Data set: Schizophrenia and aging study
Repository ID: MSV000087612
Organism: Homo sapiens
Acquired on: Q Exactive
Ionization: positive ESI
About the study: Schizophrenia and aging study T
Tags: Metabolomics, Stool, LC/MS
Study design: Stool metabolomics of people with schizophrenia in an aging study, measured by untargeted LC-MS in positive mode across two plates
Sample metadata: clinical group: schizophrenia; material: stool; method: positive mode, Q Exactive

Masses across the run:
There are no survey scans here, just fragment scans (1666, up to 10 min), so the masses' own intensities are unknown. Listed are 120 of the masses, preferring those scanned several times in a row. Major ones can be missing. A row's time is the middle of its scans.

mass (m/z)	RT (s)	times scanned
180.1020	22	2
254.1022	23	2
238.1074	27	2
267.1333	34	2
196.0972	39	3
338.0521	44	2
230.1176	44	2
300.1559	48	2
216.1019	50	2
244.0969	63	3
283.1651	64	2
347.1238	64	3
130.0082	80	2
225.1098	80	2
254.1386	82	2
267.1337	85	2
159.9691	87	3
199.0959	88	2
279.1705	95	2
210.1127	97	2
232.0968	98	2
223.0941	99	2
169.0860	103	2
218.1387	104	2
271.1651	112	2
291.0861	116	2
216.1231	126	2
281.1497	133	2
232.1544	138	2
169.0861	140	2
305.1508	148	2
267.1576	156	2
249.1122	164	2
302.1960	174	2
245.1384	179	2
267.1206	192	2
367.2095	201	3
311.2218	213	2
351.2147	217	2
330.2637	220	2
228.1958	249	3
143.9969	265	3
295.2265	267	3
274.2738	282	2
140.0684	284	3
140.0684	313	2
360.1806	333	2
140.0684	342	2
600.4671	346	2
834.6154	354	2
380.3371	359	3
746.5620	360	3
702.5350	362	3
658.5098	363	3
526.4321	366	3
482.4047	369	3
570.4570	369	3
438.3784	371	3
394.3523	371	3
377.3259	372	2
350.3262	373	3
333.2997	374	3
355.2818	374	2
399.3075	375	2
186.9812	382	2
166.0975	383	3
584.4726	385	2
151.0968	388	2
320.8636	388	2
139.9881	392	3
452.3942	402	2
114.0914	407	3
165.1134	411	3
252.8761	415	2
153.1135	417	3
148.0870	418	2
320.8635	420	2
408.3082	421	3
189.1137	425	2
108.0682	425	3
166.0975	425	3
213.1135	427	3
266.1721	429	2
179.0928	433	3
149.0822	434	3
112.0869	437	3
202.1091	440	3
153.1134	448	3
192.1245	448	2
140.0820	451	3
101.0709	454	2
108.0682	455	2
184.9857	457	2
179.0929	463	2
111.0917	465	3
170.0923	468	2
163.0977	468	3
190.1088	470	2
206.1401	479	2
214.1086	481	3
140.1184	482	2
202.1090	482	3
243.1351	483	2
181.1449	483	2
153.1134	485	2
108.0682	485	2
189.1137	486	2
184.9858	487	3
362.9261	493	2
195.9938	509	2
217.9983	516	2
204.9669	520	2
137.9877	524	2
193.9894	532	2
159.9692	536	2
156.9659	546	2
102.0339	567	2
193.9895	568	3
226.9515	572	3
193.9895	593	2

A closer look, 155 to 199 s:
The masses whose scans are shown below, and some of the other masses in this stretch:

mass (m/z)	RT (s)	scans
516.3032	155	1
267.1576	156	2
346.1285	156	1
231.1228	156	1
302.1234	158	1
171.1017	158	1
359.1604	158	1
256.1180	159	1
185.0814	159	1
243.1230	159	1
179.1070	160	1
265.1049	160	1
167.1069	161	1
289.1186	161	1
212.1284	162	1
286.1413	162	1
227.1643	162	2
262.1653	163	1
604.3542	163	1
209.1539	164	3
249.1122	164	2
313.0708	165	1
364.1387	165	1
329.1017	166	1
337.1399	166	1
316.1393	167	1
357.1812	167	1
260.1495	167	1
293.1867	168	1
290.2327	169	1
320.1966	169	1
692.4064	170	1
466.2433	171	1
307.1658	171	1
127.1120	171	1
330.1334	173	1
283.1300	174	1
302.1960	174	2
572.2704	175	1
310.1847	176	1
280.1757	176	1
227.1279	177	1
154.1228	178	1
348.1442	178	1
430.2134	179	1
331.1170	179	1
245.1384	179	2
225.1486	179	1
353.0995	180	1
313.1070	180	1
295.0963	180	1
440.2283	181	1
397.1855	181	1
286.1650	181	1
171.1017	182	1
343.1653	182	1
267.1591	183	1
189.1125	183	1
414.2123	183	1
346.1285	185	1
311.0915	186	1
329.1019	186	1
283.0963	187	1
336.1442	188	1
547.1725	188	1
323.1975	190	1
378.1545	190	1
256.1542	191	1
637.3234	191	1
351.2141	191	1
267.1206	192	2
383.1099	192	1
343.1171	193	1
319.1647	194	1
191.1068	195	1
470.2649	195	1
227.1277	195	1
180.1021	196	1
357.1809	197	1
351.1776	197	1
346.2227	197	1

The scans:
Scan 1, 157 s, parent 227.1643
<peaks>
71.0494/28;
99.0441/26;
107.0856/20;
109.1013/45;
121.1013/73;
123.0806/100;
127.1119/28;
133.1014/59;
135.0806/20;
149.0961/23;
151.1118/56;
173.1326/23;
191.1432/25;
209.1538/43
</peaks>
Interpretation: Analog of 7-methylidene-10-oxo-4-propan-2-ylundec-5-enoic acid (C=C(C=CC(CCC(=O)O)C(C)C)CCC(C)=O); mass difference -26.0157, -C2H2. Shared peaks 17, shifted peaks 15. Ion C13H23O3+, neutral C13H22O3. Treat the relationship as a lead only.
Annotated peaks:
  71.0494 = C4H7O+
  99.0441 = C5H7O2+
  107.0856 = C8H11+
  109.1013 = C8H13+
  121.1013 = C9H13+
  123.0806 = C8H11O+
  127.1119 = C8H15O+
  133.1014 = C10H13+
  149.0961 = C10H13O+
  151.1118 = C10H15O+ (C3H8O2 lost)
  173.1326 = C13H17+ (3 H2O lost)
  191.1432 = C13H19O+ (2 H2O lost)
  209.1538 = C13H21O2+ (H2O lost)

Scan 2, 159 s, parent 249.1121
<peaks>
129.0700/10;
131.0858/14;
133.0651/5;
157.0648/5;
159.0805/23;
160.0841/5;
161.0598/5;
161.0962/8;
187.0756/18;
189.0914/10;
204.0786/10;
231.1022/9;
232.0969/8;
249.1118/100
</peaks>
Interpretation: Composition C14H17O4+; not identified further. Estimated probability 1.00.
Annotated peaks:
  129.0700 = C10H9+
  131.0858 = C10H11+
  133.0651 = C9H9O+
  157.0648 = C11H9O+ (C3H8O3 lost)
  159.0805 = C11H11O+ (C3H6O3 lost)
  161.0598 = C10H9O2+ (C4H8O2 lost)
  161.0962 = C11H13O+ (C3H4O3 lost)
  187.0756 = C12H11O2+ (C2H6O2 lost)
  189.0914 = C12H13O2+ (C2H4O2 lost)
  204.0786 = C12H12O3+•
  231.1022 = C14H15O3+ (H2O lost)
  249.1118 = C14H17O4+ precursor

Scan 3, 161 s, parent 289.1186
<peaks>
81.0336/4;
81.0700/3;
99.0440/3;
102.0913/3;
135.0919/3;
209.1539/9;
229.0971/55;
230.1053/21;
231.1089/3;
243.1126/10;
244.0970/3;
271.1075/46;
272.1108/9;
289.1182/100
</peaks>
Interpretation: Likely formula C15H16N2O4 ([M+H]+, ion C15H17N2O4+). Estimated probability 0.87.
Annotated peaks:
  81.0336 = C5H5O+
  81.0700 = C6H9+
  99.0440 = C5H7O2+
  102.0913 = C5H12NO+
  135.0919 = C8H11N2+
  229.0971 = C13H13N2O2+ (C2H4O2 lost)
  230.1053 = C13H14N2O2+•
  243.1126 = C14H15N2O2+ (CH2O2 lost)
  244.0970 = C14H14NO3+ (CH3NO lost)
  271.1075 = C15H15N2O3+ (H2O lost)
  289.1182 = C15H17N2O4+ precursor

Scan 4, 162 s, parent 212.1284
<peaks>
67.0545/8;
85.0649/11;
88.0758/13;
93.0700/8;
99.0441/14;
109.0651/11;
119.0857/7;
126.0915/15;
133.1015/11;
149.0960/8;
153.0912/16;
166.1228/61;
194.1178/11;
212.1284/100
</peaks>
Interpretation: Composition C11H18NO3+; not identified further. Estimated probability 0.98.
Annotated peaks:
  67.0545 = C5H7+
  85.0649 = C5H9O+
  88.0758 = C4H10NO+
  93.0700 = C7H9+
  99.0441 = C5H7O2+
  109.0651 = C7H9O+
  119.0857 = C9H11+ (C2H7NO3 lost)
  126.0915 = C7H12NO+ (C4H6O2 lost)
  133.1015 = C10H13+ (CH5NO3 lost)
  149.0960 = C10H13O+ (CH5NO2 lost)
  153.0912 = C9H13O2+ (C2H5NO lost)
  166.1228 = C10H16NO+ (CH2O2 lost)
  194.1178 = C11H16NO2+ (H2O lost)
  212.1284 = C11H18NO3+ precursor

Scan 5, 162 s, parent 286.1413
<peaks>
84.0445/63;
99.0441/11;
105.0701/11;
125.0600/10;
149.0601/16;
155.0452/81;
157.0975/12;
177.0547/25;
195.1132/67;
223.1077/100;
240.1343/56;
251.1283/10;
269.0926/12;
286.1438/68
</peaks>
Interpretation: Likely metal adduct ion. Estimated probability 0.51.

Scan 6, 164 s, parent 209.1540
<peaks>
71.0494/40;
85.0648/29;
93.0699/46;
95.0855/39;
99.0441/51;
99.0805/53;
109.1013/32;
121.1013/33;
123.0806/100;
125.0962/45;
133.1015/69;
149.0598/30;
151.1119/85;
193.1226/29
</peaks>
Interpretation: Composition C13H21O2+; not identified further. Estimated probability 1.00.
Annotated peaks:
  71.0494 = C4H7O+
  85.0648 = C5H9O+
  93.0699 = C7H9+
  95.0855 = C7H11+
  99.0441 = C5H7O2+
  99.0805 = C6H11O+
  109.1013 = C8H13+
  121.1013 = C9H13+ (C4H8O2 lost)
  123.0806 = C8H11O+ (C5H10O lost)
  125.0962 = C8H13O+ (C5H8O lost)
  133.1015 = C10H13+ (C3H8O2 lost)
  151.1119 = C10H15O+ (C3H6O lost)
  193.1226 = C12H17O2+ (CH4 lost)

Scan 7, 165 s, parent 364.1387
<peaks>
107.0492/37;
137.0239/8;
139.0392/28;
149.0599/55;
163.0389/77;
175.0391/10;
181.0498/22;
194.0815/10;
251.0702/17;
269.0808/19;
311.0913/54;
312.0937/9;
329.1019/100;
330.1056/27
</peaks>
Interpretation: Likely formula C18H18O7 ([M+NH4]+, ion C18H22NO7+). Estimated probability 0.96.
Annotated peaks:
  107.0492 = C7H7O+
  137.0239 = C7H5O3+
  139.0392 = C7H7O3+
  149.0599 = C9H9O2+
  163.0389 = C9H7O3+
  175.0391 = C10H7O3+
  181.0498 = C9H9O4+
  194.0815 = C10H12NO3+
  251.0702 = C16H11O3+
  269.0808 = C16H13O4+
  311.0913 = C18H15O5+ (2 H2O + NH3 lost)
  329.1019 = C18H17O6+ (H2O + NH3 lost)

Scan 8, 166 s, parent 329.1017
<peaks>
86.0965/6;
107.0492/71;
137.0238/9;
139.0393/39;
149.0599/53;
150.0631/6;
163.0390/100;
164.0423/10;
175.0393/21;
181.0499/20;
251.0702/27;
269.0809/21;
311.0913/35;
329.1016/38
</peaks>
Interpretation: Comes out with scan 7, and together they fit one molecule, C18H18O7, as [M+NH4]+ there and [M+H-H2O]+ here. The ion is then C18H17O6+.
Annotated peaks:
  107.0492 = C7H7O+
  137.0238 = C7H5O3+
  139.0393 = C7H7O3+
  149.0599 = C9H9O2+
  163.0390 = C9H7O3+
  175.0393 = C10H7O3+
  181.0499 = C9H9O4+
  251.0702 = C16H11O3+ (C2H6O3 lost)
  269.0809 = C16H13O4+ (C2H4O2 lost)
  311.0913 = C18H15O5+ (H2O lost)
  329.1016 = C18H17O6+ precursor

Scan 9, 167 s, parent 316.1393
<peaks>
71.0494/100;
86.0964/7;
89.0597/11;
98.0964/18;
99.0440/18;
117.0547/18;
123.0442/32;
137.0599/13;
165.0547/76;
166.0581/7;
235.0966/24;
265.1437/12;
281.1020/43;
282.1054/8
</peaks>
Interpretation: Likely formula C14H18O7 ([M+NH4]+, ion C14H22NO7+). Estimated probability 0.94.
Annotated peaks:
  71.0494 = C4H7O+
  89.0597 = C4H9O2+
  99.0440 = C5H7O2+
  117.0547 = C5H9O3+
  123.0442 = C7H7O2+
  137.0599 = C8H9O2+
  165.0547 = C9H9O3+
  235.0966 = C13H15O4+
  281.1020 = C14H17O6+ (H2O + NH3 lost)

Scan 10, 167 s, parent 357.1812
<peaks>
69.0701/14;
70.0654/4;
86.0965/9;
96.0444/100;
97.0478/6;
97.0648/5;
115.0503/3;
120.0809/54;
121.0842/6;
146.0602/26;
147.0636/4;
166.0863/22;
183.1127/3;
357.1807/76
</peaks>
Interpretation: Likely formula C20H24N2O4 ([M+H]+, ion C20H25N2O4+). Estimated probability 0.85.
Annotated peaks:
  69.0701 = C5H9+
  70.0654 = C4H8N+
  86.0965 = C5H12N+
  96.0444 = C5H6NO+
  97.0648 = C6H9O+
  120.0809 = C8H10N+
  146.0602 = C9H8NO+
  166.0863 = C9H12NO2+
  357.1807 = C20H25N2O4+ precursor

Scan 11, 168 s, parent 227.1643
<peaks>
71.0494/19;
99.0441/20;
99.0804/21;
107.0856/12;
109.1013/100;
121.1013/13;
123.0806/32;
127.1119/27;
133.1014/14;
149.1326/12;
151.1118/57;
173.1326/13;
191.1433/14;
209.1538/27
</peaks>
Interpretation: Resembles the [M+H]+ spectrum of 7-methylidene-10-oxo-4-propan-2-ylundec-5-enoic acid (C=C(C=CC(CCC(=O)O)C(C)C)CCC(C)=O, m/z 253.1798); the precursor differs by -C2H2. 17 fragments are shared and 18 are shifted. So [M+H]+ of C13H22O3. The link is tentative.
Annotated peaks:
  71.0494 = C4H7O+
  99.0441 = C5H7O2+
  107.0856 = C8H11+
  109.1013 = C8H13+
  121.1013 = C9H13+
  123.0806 = C8H11O+
  127.1119 = C8H15O+
  133.1014 = C10H13+
  149.1326 = C11H17+ (C2H6O3 lost)
  151.1118 = C10H15O+ (C3H8O2 lost)
  173.1326 = C13H17+ (3 H2O lost)
  191.1433 = C13H19O+ (2 H2O lost)
  209.1538 = C13H21O2+ (H2O lost)

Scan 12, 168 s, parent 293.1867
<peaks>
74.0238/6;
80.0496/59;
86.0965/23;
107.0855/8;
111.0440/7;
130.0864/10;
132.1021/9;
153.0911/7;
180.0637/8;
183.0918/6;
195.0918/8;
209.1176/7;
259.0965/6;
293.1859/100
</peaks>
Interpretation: Likely formula C16H24N2O3 ([M+H]+, ion C16H25N2O3+). A better scan would help confirm this. Estimated probability 0.75.
Annotated peaks:
  74.0238 = C2H4NO2+
  80.0496 = C5H6N+
  86.0965 = C5H12N+
  107.0855 = C8H11+
  111.0440 = C6H7O2+
  130.0864 = C6H12NO2+
  132.1021 = C6H14NO2+
  153.0911 = C9H13O2+
  195.0918 = C13H11N2+
  209.1176 = C12H17O3+ (C4H8N2 lost)
  293.1859 = C16H25N2O3+ precursor
Chance of each structure for C16H24N2O3 [M+H]+:
  CC(=O)NCCCCCNC(=O)CCc1ccccc1O (in silico), p=0.10
  not listed, p=0.90

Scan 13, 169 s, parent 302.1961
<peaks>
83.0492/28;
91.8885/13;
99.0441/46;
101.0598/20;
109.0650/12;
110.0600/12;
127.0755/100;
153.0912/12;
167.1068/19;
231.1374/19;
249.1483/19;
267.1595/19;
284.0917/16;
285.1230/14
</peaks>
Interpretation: Likely formula C15H24O5 ([M+NH4]+, ion C15H28NO5+). Estimated probability 0.93.
Annotated peaks:
  83.0492 = C5H7O+
  99.0441 = C5H7O2+
  101.0598 = C5H9O2+
  109.0650 = C7H9O+
  127.0755 = C7H11O2+
  153.0912 = C9H13O2+
  167.1068 = C10H15O2+
  231.1374 = C15H19O2+
  249.1483 = C15H21O3+ (2 H2O + NH3 lost)
  267.1595 = C15H23O4+ (H2O + NH3 lost)

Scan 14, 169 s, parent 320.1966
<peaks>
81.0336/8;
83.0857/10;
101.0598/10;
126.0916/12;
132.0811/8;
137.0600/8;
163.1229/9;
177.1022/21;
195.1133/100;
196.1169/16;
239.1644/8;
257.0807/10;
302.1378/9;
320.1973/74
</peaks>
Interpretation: Small ions: 163.1229 C10H15N2+, 132.0811 C9H10N+, 126.0916 C7H12NO+, 101.0598 C5H9O2+, 83.0857 C6H11+, 81.0336 C5H5O+. Candidate ion formulas, none certain: C17H26N3O3+ 0.37.

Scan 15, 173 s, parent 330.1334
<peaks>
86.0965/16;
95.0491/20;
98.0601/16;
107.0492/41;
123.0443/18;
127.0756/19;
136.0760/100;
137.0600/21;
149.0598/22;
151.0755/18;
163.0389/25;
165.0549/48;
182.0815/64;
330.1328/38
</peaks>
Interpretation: Likely formula C18H19NO5 ([M+H]+, ion C18H20NO5+). Estimated probability 0.92. Likely class: Carboxylic acids and derivatives.
Annotated peaks:
  86.0965 = C5H12N+
  95.0491 = C6H7O+
  98.0601 = C5H8NO+
  107.0492 = C7H7O+
  123.0443 = C7H7O2+
  127.0756 = C7H11O2+
  136.0760 = C8H10NO+
  137.0600 = C8H9O2+
  149.0598 = C9H9O2+
  151.0755 = C9H11O2+
  163.0389 = C9H7O3+
  165.0549 = C9H9O3+
  182.0815 = C9H12NO3+
  330.1328 = C18H20NO5+ precursor
Chance of each structure for C18H19NO5 [M+H]+:
  O=C(CCc1ccc(O)cc1)NC(Cc1ccc(O)cc1)C(=O)O (in silico), p=0.19
  not listed, p=0.81

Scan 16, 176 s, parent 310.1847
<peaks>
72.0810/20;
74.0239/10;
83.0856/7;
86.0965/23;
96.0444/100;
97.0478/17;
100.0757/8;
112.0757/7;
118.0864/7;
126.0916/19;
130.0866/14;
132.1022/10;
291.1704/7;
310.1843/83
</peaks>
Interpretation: Candidate ion formulas, none certain: C13H28NO7+ 0.84. Top candidate: [M+H]+ of C13H27NO7. If C13H28NO7+: fragments: 132.1022 C6H14NO2+, 130.0866 C6H12NO2+, 126.0916 C7H12NO+, 118.0864 C5H12NO2+, 112.0757 C6H10NO+, 100.0757 C5H10NO+, 96.0444 C5H6NO+, 86.0965 C5H12N+, 83.0856 C6H11+, 74.0239 C2H4NO2+, 72.0810 C4H10N+.

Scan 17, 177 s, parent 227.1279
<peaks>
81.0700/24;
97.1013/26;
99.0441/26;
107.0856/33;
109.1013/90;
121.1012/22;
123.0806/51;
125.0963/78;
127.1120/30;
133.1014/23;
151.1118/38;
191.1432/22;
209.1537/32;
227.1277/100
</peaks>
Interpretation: Composition C12H19O4+; not identified further. Possibly formed in the source. Estimated probability 1.00.
Annotated peaks:
  81.0700 = C6H9+
  97.1013 = C7H13+
  99.0441 = C5H7O2+
  107.0856 = C8H11+
  109.1013 = C8H13+
  121.1012 = C9H13+
  123.0806 = C8H11O+
  125.0963 = C8H13O+
  127.1120 = C8H15O+
  133.1014 = C10H13+ (C2H6O4 lost)
  151.1118 = C10H15O+ (C2H4O3 lost)
  227.1277 = C12H19O4+ precursor

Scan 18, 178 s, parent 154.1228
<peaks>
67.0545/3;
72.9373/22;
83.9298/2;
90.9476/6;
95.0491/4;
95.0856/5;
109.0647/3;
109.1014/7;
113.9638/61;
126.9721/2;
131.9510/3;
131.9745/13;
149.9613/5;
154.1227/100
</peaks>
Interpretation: Likely inorganic or metal-containing ion. Estimated probability 0.80.

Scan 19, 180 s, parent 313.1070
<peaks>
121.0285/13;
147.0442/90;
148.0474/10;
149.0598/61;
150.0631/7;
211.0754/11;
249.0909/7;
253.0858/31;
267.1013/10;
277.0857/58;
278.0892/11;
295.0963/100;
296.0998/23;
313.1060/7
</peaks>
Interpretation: Composition C18H17O5+; not identified further. Estimated probability 1.00.
Annotated peaks:
  121.0285 = C7H5O2+
  147.0442 = C9H7O2+
  149.0598 = C9H9O2+
  211.0754 = C14H11O2+
  249.0909 = C17H13O2+ (CH2O2 + H2O lost)
  253.0858 = C16H13O3+ (C2H4O2 lost)
  267.1013 = C17H15O3+ (CH2O2 lost)
  277.0857 = C18H13O3+ (2 H2O lost)
  295.0963 = C18H15O4+ (H2O lost)
  313.1060 = C18H17O5+ precursor

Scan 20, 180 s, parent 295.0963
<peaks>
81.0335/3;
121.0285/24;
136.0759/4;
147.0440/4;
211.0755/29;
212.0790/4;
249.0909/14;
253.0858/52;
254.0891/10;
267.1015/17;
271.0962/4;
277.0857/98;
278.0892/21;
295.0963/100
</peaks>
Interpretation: Composition C18H15O4+; not identified further. Estimated probability 1.00.
Annotated peaks:
  121.0285 = C7H5O2+
  211.0755 = C14H11O2+ (C4H4O2 lost)
  249.0909 = C17H13O2+ (CH2O2 lost)
  253.0858 = C16H13O3+ (C2H2O lost)
  267.1015 = C17H15O3+ (CO lost)
  277.0857 = C18H13O3+ (H2O lost)
  295.0963 = C18H15O4+ precursor

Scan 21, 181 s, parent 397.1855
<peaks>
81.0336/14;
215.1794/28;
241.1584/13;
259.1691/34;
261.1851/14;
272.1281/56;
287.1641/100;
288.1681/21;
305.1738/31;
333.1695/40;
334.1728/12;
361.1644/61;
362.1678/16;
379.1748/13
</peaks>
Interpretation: Precursor loses H2O to 379.1748, 2 H2O to 361.1644, CH2O2 + H2O to 333.1695. Small ions: 81.0336 C5H5O+.

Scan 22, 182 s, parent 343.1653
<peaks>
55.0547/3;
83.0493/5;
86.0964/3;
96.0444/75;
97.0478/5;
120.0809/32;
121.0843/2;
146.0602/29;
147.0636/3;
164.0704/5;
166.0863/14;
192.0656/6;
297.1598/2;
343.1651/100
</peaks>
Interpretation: Likely formula C19H22N2O4 ([M+H]+, ion C19H23N2O4+). Estimated probability 0.86. Likely class: Carboxylic acids and derivatives.
Annotated peaks:
  83.0493 = C5H7O+
  86.0964 = C5H12N+
  96.0444 = C5H6NO+
  120.0809 = C8H10N+
  146.0602 = C9H8NO+
  164.0704 = C9H10NO2+
  166.0863 = C9H12NO2+
  192.0656 = C10H10NO3+
  343.1651 = C19H23N2O4+ precursor

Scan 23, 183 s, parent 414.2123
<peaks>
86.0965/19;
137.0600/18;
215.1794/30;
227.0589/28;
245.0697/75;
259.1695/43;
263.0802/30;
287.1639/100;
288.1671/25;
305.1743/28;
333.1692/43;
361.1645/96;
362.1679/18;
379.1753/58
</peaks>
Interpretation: Composition C20H32NO8+; not identified further. Estimated probability 0.96.
Annotated peaks:
  137.0600 = C8H9O2+
  215.1794 = C16H23+
  227.0589 = C13H9NO3+•
  259.1695 = C17H23O2+
  287.1639 = C18H23O3+
  305.1743 = C18H25O4+
  333.1692 = C19H25O5+
  361.1645 = C20H25O6+ (2 H2O + NH3 lost)
  379.1753 = C20H27O7+ (H2O + NH3 lost)

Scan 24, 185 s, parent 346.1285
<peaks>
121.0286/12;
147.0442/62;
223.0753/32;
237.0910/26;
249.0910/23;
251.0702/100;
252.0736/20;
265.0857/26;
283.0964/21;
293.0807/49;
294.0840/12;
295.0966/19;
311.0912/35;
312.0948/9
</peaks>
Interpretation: Likely formula C18H16O6 ([M+NH4]+, ion C18H20NO6+). Estimated probability 0.99.
Annotated peaks:
  121.0286 = C7H5O2+
  147.0442 = C9H7O2+
  223.0753 = C15H11O2+
  237.0910 = C16H13O2+
  249.0910 = C17H13O2+
  251.0702 = C16H11O3+
  265.0857 = C17H13O3+
  283.0964 = C17H15O4+ (CH5NO2 lost)
  293.0807 = C18H13O4+ (2 H2O + NH3 lost)
  311.0912 = C18H15O5+ (H2O + NH3 lost)

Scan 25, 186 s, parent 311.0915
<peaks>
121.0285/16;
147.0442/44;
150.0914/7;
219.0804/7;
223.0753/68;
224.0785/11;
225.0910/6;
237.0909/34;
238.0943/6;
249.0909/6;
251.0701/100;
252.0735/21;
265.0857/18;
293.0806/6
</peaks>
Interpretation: Appears at about the same time as scan 24, and the two masses fit one molecule, C18H16O6, as [M+NH4]+ there and [M+H-H2O]+ here. So this ion is probably C18H15O5+.
Annotated peaks:
  121.0285 = C7H5O2+
  147.0442 = C9H7O2+
  219.0804 = C16H11O+ (C2H4O4 lost)
  223.0753 = C15H11O2+ (C3H4O3 lost)
  225.0910 = C15H13O2+ (C3H2O3 lost)
  237.0909 = C16H13O2+ (C2H2O3 lost)
  249.0909 = C17H13O2+ (CH2O3 lost)
  251.0701 = C16H11O3+ (C2H4O2 lost)
  265.0857 = C17H13O3+ (CH2O2 lost)
  293.0806 = C18H13O4+ (H2O lost)

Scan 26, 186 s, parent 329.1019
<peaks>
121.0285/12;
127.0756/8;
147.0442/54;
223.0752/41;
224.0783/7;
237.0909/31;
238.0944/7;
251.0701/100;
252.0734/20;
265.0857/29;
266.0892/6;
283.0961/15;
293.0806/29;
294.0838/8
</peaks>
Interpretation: Elutes with scan 24, and the two masses fit one molecule, C18H16O6, as [M+NH4]+ there and [M+H]+ here. So this ion is probably C18H17O6+.
Annotated peaks:
  121.0285 = C7H5O2+
  127.0756 = C7H11O2+
  147.0442 = C9H7O2+
  223.0752 = C15H11O2+
  237.0909 = C16H13O2+ (C2H4O4 lost)
  251.0701 = C16H11O3+ (C2H6O3 lost)
  265.0857 = C17H13O3+ (CH2O2 + H2O lost)
  283.0961 = C17H15O4+ (CH2O2 lost)
  293.0806 = C18H13O4+ (2 H2O lost)

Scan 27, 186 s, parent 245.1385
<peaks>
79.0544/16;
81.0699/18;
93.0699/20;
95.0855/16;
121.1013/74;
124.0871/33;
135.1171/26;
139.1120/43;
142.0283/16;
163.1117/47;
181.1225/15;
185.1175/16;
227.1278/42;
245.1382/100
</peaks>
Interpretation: Likely formula C12H20O5 ([M+H]+, ion C12H21O5+). Estimated probability 0.92.
Annotated peaks:
  79.0544 = C6H7+
  81.0699 = C6H9+
  93.0699 = C7H9+
  95.0855 = C7H11+
  121.1013 = C9H13+
  135.1171 = C10H15+
  139.1120 = C9H15O+
  163.1117 = C11H15O+
  181.1225 = C11H17O2+ (CH2O2 + H2O lost)
  185.1175 = C10H17O3+ (C2H4O2 lost)
  227.1278 = C12H19O4+ (H2O lost)
  245.1382 = C12H21O5+ precursor
Chance of each structure for C12H20O5 [M+H]+:
  Pandangolide 1a, CC1CCCCCC(O)C(=O)C(O)CC(=O)O1, p=0.09
  6-[5-(carboxymethyl)oxolan-2-yl]hexanoic acid, O=C(O)CCCCCC1CCC(CC(=O)O)O1, p=0.05
  O=C(O)CCCCCCCC1OC(=O)CC1O, p=0.03
  not listed, p=0.83

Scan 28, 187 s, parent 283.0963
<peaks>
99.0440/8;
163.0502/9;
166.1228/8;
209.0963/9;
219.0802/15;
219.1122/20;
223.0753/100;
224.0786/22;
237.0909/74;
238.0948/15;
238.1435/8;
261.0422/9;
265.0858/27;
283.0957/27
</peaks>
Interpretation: Precursor loses H2O to 265.0858, CH2O2 to 237.0909, C2H4O2 to 223.0753, CH2O2 + H2O to 219.0802. Candidate ion formulas, none certain: C17H15O4+ 0.91. If C17H15O4+: peaks explained: 265.0858 C17H13O3+, 237.0909 C16H13O2+, 223.0753 C15H11O2+, 219.0802 C16H11O+, 209.0963 C15H13O+, 99.0440 C5H7O2+.

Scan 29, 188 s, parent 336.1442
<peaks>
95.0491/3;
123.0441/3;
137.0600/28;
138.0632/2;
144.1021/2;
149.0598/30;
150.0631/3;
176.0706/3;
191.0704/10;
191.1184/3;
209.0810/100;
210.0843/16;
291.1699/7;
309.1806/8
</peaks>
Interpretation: Ion formula probably C17H22NO6+. A better scan would help confirm this. Estimated probability 0.74.
Annotated peaks:
  137.0600 = C8H9O2+
  149.0598 = C9H9O2+
  191.0704 = C11H11O3+
  209.0810 = C11H13O4+

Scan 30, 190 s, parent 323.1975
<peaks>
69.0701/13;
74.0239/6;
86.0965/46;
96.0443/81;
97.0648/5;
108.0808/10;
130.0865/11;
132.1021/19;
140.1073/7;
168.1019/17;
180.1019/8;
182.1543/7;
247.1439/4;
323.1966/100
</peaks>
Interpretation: Composition C17H27N2O4+; not identified further. Estimated probability 0.98. Likely class: Carboxylic acids and derivatives.
Annotated peaks:
  69.0701 = C5H9+
  74.0239 = C2H4NO2+
  86.0965 = C5H12N+
  96.0443 = C5H6NO+
  97.0648 = C6H9O+
  108.0808 = C7H10N+
  130.0865 = C6H12NO2+
  132.1021 = C6H14NO2+
  140.1073 = C8H14NO+
  168.1019 = C9H14NO2+
  180.1019 = C10H14NO2+
  182.1543 = C11H20NO+
  247.1439 = C14H19N2O2+ (C3H8O2 lost)
  323.1966 = C17H27N2O4+ precursor

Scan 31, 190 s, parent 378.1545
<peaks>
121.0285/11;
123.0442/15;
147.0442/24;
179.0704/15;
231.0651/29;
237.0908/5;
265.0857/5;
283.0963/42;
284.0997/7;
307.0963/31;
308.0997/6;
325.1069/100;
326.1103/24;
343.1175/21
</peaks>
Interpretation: Likely formula C19H20O7 ([M+NH4]+, ion C19H24NO7+). Estimated probability 0.95.
Annotated peaks:
  121.0285 = C7H5O2+
  123.0442 = C7H7O2+
  147.0442 = C9H7O2+
  179.0704 = C10H11O3+
  231.0651 = C13H11O4+
  237.0908 = C16H13O2+
  265.0857 = C17H13O3+
  283.0963 = C17H15O4+
  307.0963 = C19H15O4+
  325.1069 = C19H17O5+ (2 H2O + NH3 lost)
  343.1175 = C19H19O6+ (H2O + NH3 lost)

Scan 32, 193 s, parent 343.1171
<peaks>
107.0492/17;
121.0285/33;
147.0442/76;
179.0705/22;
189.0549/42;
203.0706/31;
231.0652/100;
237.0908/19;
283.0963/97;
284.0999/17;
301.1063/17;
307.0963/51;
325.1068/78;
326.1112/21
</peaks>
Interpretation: Comes out with scan 31, and together they fit one molecule, C19H20O7, as [M+NH4]+ there and [M+H-H2O]+ here. That would make the ion C19H19O6+.
Annotated peaks:
  107.0492 = C7H7O+
  121.0285 = C7H5O2+
  147.0442 = C9H7O2+
  179.0705 = C10H11O3+
  189.0549 = C11H9O3+
  203.0706 = C12H11O3+
  231.0652 = C13H11O4+
  237.0908 = C16H13O2+
  283.0963 = C17H15O4+ (C2H4O2 lost)
  301.1063 = C17H17O5+ (C2H2O lost)
  307.0963 = C19H15O4+ (2 H2O lost)
  325.1068 = C19H17O5+ (H2O lost)

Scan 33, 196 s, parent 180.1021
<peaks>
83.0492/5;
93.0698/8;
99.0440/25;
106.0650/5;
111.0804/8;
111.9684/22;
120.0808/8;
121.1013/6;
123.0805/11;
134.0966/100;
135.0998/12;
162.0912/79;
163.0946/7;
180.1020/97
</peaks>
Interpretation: Likely formula C10H13NO2 ([M+H]+, ion C10H14NO2+). Estimated probability 0.95.
Annotated peaks:
  83.0492 = C5H7O+ (C5H7NO lost)
  93.0698 = C7H9+ (C3H5NO2 lost)
  99.0440 = C5H7O2+ (C5H7N lost)
  106.0650 = C7H8N+ (C3H6O2 lost)
  111.0804 = C7H11O+ (C3H3NO lost)
  120.0808 = C8H10N+ (C2H4O2 lost)
  121.1013 = C9H13+ (CHNO2 lost)
  123.0805 = C8H11O+ (C2H3NO lost)
  134.0966 = C9H12N+ (CH2O2 lost)
  162.0912 = C10H12NO+ (H2O lost)
  180.1020 = C10H14NO2+ precursor

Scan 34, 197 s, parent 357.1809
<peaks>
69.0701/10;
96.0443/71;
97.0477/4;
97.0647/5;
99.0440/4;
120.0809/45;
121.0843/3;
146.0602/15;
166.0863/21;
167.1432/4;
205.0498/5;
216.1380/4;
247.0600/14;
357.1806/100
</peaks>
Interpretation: Likely formula C20H24N2O4 ([M+H]+, ion C20H25N2O4+). Estimated probability 0.84. Likely class: Carboxylic acids and derivatives.
Annotated peaks:
  69.0701 = C5H9+
  96.0443 = C5H6NO+
  97.0647 = C6H9O+
  99.0440 = C5H7O2+
  120.0809 = C8H10N+
  146.0602 = C9H8NO+
  166.0863 = C9H12NO2+
  167.1432 = C11H19O+
  205.0498 = C11H9O4+
  216.1380 = C14H18NO+
  357.1806 = C20H25N2O4+ precursor

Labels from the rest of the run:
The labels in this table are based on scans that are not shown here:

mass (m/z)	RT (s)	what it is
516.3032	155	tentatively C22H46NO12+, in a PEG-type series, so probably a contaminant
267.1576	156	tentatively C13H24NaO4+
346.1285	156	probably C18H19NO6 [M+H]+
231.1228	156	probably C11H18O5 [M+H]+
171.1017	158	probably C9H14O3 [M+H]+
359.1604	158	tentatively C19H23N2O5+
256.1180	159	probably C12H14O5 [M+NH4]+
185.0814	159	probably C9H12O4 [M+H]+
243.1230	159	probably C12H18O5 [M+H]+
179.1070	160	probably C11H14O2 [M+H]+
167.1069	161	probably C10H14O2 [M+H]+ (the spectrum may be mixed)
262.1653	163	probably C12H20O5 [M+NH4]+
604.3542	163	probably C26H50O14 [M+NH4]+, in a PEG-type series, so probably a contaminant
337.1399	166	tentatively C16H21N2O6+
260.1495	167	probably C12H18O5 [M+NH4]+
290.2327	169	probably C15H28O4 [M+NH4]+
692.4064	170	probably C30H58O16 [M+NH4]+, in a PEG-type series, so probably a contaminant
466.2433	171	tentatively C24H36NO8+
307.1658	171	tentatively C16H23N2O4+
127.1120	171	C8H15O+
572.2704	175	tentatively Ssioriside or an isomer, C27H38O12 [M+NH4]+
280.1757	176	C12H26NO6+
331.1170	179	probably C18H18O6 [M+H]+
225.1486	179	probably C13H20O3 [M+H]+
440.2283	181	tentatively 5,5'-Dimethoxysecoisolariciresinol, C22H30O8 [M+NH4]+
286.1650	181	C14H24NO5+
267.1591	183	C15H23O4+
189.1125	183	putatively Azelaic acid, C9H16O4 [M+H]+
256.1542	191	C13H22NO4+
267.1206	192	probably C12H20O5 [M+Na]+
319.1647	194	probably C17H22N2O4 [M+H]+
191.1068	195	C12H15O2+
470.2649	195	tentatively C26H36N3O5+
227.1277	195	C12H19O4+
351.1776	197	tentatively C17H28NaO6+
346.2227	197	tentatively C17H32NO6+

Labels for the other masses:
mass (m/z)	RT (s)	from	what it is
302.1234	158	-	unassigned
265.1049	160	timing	probably [M+Na]+ of the molecule that gives 243.1230 (C12H18O5)
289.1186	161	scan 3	probably C15H16N2O4 [M+H]+
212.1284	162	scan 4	C11H18NO3+
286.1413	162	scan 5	probably a metal adduct ion
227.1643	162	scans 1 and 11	probably C13H22O3 [M+H]+
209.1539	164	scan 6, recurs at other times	C13H21O2+ (perhaps background, or a peak's tail)
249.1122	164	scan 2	C14H17O4+
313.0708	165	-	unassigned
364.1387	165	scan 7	probably C18H18O7 [M+NH4]+
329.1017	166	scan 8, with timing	probably [M+H-H2O]+ of the molecule that gives 364.1387 (C18H18O7)
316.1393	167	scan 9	probably C14H18O7 [M+NH4]+
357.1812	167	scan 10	probably C20H24N2O4 [M+H]+
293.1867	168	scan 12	probably C16H24N2O3 [M+H]+
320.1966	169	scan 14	unassigned
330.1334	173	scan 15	probably C18H19NO5 [M+H]+
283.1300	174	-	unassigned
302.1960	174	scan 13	probably C15H24O5 [M+NH4]+
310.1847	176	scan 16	unassigned
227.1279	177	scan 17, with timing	probably [M+H-H2O]+ of the molecule that gives 245.1384 (C12H20O5)
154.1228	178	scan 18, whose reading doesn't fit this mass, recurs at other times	unassigned (perhaps background, or a peak's tail)
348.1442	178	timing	probably [M+NH4]+ of the molecule that gives 331.1170 (C18H18O6)
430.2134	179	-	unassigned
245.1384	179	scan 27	probably C12H20O5 [M+H]+
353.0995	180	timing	probably [M+Na]+ of the molecule that gives 331.1170 (C18H18O6)
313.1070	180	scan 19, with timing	probably [M+H-H2O]+ of the molecule that gives 331.1170 (C18H18O6)
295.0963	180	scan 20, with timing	probably [M+H-2H2O]+ of the molecule that gives 331.1170 (C18H18O6)
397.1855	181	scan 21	unassigned
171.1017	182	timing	probably [M+H-H2O]+ of the molecule that gives 189.1125 (putatively Azelaic acid)
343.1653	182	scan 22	probably C19H22N2O4 [M+H]+
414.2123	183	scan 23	C20H32NO8+
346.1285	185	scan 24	probably C18H16O6 [M+NH4]+
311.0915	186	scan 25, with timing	probably [M+H-H2O]+ of the molecule that gives 346.1285 (C18H16O6)
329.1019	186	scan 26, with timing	probably [M+H]+ of the molecule that gives 346.1285 (C18H16O6)
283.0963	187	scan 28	unassigned
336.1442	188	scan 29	tentatively C17H22NO6+
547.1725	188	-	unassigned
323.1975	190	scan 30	C17H27N2O4+
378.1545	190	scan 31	probably C19H20O7 [M+NH4]+
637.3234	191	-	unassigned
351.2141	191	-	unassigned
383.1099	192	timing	probably [M+Na]+ of the molecule that gives 378.1545 (C19H20O7)
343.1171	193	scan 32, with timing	probably [M+H-H2O]+ of the molecule that gives 378.1545 (C19H20O7)
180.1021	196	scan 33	probably C10H13NO2 [M+H]+
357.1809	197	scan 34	probably C20H24N2O4 [M+H]+

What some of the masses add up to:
- At 159 s, 2 masses probably come from one molecule, C12H18O5: 243.1230 [M+H]+ and 265.1049 [M+Na]+.
- At 165 s, 2 masses probably come from one molecule, C18H18O7: 364.1387 [M+NH4]+ and 329.1017 [M+H-H2O]+.
- At 179 s, 5 masses probably come from one molecule, C18H18O6: 331.1170 [M+H]+, 353.0995 [M+Na]+, 348.1442 [M+NH4]+, 313.1070 [M+H-H2O]+ and 295.0963 [M+H-2H2O]+.
- At 179 s, 2 masses probably come from one molecule, C12H20O5: 245.1384 [M+H]+ and 227.1279 [M+H-H2O]+.
- At 183 s, 2 masses probably come from one molecule, putatively Azelaic acid (C9H16O4): 189.1125 [M+H]+ and 171.1017 [M+H-H2O]+.
- At 185 s, 3 masses probably come from one molecule, C18H16O6: 346.1285 [M+NH4]+, 329.1019 [M+H]+ and 311.0915 [M+H-H2O]+.
- At 190 s, 3 masses probably come from one molecule, C19H20O7: 378.1545 [M+NH4]+, 383.1099 [M+Na]+ and 343.1171 [M+H-H2O]+.